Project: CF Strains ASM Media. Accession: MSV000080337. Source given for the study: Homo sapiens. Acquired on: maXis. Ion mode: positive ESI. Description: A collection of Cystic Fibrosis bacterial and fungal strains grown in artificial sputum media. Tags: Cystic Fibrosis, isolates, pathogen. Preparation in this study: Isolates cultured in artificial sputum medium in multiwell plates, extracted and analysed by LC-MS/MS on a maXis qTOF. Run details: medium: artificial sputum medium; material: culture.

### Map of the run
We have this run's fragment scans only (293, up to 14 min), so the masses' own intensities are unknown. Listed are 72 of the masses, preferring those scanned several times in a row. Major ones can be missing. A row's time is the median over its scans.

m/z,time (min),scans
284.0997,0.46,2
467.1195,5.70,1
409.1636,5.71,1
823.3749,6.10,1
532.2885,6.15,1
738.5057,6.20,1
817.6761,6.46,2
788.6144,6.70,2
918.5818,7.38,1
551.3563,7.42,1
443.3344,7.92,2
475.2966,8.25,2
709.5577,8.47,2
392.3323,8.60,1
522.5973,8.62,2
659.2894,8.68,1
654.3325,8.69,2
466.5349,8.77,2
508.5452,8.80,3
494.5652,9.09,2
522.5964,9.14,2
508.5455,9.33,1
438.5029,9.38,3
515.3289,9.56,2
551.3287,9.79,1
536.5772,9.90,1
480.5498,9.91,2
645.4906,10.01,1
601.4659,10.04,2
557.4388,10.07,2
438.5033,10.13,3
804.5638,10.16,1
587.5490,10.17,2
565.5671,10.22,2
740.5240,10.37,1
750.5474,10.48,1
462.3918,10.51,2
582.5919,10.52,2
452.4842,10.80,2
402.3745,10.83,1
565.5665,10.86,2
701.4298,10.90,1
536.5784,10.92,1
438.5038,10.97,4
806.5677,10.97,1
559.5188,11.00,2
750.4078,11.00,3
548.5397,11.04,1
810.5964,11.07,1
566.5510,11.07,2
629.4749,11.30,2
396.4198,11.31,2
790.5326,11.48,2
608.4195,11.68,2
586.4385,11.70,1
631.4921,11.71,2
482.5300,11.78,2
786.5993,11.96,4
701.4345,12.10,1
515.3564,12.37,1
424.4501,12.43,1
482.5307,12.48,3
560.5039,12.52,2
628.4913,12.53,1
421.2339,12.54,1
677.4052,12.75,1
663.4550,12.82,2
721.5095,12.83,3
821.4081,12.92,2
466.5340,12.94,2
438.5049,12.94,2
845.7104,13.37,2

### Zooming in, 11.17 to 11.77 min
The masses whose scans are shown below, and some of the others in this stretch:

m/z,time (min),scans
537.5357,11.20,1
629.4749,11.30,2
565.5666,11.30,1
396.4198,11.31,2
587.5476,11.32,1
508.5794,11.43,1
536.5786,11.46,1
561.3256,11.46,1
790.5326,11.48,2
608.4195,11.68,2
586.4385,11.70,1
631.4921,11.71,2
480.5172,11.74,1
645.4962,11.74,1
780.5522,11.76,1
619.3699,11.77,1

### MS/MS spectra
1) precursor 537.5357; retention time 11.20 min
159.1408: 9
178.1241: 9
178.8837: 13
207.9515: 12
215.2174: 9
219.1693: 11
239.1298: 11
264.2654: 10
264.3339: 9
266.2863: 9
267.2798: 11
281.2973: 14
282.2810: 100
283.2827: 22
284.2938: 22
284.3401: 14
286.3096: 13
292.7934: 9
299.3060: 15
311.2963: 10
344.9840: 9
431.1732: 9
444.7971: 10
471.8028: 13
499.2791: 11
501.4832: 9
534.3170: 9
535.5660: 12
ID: Best ion formula, uncertain: C34H69N2O2+. Estimated probability 0.57.
Structure candidates for C34H68N2O2 [M+H]+, most likely first:
- 0.20 N-[2-(hexadecanoylamino)ethyl]hexadecanamide, CCCCCCCCCCCCCCCC(=O)NCCNC(=O)CCCCCCCCCCCCCCC
- 0.80 none of these
Annotated peaks:
- 178.1241 C11H16NO+
- 266.2863 C18H36N+
- 267.2798 C17H35N2+
- 281.2973 C18H37N2+
- 282.2810 C18H36NO+
- 284.2938 C18H38NO+
- 286.3096 C18H40NO+
- 299.3060 C18H39N2O+
- 311.2963 C20H39O2+

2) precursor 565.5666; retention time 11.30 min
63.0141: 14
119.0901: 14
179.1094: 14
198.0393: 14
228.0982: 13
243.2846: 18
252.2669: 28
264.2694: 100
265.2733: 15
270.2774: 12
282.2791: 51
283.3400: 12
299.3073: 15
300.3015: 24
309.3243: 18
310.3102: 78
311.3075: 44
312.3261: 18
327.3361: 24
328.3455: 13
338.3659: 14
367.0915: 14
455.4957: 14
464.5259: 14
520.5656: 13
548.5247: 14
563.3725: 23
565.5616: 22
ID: [M+H]+ of C36H72N2O2; a weak lead is CCCCCCCCCCCCCC=CC(O)C(CN)NC(=O)CCCCCCCCCCCCCCCCC or something close to it. A better scan would help confirm this. Estimated probability 0.58.
Annotated peaks:
- 252.2669 C17H34N+
- 264.2694 C18H34N+
- 270.2774 C17H36NO+
- 282.2791 C18H36NO+
- 299.3073 C18H39N2O+
- 309.3243 C20H41N2+
- 310.3102 C20H40NO+
- 311.3075 C19H39N2O+
- 312.3261 C20H42NO+
- 327.3361 C20H43N2O+
- 455.4957 C29H63N2O+ (loss of C7H10O)
- 565.5616 C36H73N2O2+ precursor

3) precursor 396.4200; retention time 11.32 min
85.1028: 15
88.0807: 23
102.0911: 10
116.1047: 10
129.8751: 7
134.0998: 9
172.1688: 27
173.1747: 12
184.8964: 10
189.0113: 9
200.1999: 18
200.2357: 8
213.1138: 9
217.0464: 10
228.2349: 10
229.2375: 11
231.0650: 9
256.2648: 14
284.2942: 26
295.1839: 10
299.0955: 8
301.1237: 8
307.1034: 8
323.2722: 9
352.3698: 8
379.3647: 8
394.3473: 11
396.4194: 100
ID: Best ion formula, uncertain: C26H54NO+.

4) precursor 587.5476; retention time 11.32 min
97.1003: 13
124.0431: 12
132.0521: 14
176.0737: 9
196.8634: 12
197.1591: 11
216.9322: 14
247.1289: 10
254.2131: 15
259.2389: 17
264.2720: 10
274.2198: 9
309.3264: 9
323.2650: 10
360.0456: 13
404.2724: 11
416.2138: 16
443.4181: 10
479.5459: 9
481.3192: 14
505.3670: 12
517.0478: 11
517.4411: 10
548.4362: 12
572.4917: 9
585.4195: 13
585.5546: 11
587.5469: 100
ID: Appears at about the same time as scan 2, and the two masses fit one molecule, C36H72N2O2, as [M+H]+ there and [M+Na]+ here. That would make the ion C36H72N2NaO2+.

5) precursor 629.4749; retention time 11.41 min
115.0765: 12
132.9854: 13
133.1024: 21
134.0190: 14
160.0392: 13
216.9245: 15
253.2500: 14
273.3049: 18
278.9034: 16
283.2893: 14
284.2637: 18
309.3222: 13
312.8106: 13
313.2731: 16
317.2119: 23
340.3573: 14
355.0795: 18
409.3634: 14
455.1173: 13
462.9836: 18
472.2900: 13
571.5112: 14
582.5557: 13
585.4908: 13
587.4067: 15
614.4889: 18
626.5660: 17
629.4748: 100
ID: Best ion formula, uncertain: C37H66NaO6+. A better scan would help confirm this. Some main peaks are unassigned, so the spectrum may be mixed.

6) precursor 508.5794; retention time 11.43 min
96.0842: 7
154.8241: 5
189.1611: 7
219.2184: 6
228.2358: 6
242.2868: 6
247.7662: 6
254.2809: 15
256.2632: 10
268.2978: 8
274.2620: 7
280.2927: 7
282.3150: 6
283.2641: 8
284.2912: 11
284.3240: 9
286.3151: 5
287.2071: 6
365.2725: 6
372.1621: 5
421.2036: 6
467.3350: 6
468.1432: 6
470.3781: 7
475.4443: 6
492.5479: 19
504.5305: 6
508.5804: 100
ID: Best ion formula, uncertain: C35H74N+. A better scan would help confirm this.

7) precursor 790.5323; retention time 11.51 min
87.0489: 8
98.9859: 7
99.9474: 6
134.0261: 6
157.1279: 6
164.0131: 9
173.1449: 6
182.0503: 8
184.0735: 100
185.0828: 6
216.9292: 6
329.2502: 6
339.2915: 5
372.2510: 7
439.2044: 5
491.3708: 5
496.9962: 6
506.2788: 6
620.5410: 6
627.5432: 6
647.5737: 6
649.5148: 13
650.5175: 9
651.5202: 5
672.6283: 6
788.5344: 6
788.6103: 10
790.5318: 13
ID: Best ion formula, uncertain: C45H77NO8P+. A better scan would help confirm this. Estimated probability 0.50.
Annotated peaks:
- 184.0735 C5H15NO4P+
- 329.2502 C22H33O2+
- 339.2915 C21H39O3+
- 491.3708 C30H51O5+
- 790.5318 C45H77NO8P+ precursor

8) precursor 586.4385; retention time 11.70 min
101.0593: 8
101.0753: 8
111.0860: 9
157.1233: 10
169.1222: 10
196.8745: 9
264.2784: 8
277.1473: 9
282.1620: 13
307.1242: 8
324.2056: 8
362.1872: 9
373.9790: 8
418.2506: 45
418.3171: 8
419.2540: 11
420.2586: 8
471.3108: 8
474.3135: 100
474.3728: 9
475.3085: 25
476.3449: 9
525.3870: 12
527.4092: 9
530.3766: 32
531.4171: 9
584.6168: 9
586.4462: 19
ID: Best ion formula, uncertain: C38H56N3O2+. A better scan would help confirm this. Estimated probability 0.88.
Annotated peaks:
- 101.0593 C5H9O2+
- 157.1233 C9H17O2+
- 169.1222 C10H17O2+
- 307.1242 C22H15N2+
- 324.2056 C20H26N3O+
- 362.1872 C22H24N3O2+
- 418.2506 C26H32N3O2+ (loss of C12H24)
- 474.3135 C30H40N3O2+ (loss of C8H16)
- 474.3728 C33H48NO+ (loss of C5H8N2O)
- 525.3870 C36H49N2O+ (loss of C2H7NO)
- 530.3766 C34H48N3O2+ (loss of C4H8)
- 531.4171 C37H55O2+ (loss of CHN3)

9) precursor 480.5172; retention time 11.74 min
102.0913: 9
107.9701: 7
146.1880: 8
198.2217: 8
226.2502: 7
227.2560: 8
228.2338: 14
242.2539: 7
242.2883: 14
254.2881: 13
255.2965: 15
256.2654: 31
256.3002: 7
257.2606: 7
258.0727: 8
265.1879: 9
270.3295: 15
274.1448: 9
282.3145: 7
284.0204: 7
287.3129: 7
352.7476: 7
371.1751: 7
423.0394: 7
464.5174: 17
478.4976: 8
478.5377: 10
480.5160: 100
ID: Best ion formula, uncertain: C32H66NO+. A better scan would help confirm this.

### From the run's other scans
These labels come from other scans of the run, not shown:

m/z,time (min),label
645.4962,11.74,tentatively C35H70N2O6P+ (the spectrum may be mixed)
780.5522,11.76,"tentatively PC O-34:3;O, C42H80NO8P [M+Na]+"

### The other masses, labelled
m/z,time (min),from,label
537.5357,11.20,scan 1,tentatively C34H69N2O2+
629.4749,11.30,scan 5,tentatively C37H66NaO6+ (the spectrum may be mixed)
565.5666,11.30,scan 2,"tentatively CCCCCCCCCCCCCC=CC(O)C(CN)NC(=O)CCCCCCCCCCCCCCCCC or an isomer, C36H72N2O2 [M+H]+"
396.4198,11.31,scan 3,tentatively C26H54NO+
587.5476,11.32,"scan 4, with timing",probably [M+Na]+ of the molecule that gives 565.5666 (C36H72N2O2)
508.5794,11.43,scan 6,tentatively C35H74N+
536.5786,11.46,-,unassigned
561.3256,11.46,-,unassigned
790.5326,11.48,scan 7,tentatively C45H77NO8P+
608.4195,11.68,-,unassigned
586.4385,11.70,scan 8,tentatively C38H56N3O2+
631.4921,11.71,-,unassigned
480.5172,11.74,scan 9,tentatively C32H66NO+
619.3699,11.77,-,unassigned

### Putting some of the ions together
- At 11.30 min, 2 masses probably come from one molecule, tentatively CCCCCCCCCCCCCC=CC(O)C(CN)NC(=O)CCCCCCCCCCCCCCCCC or an isomer (C36H72N2O2): 565.5666 [M+H]+ and 587.5476 [M+Na]+.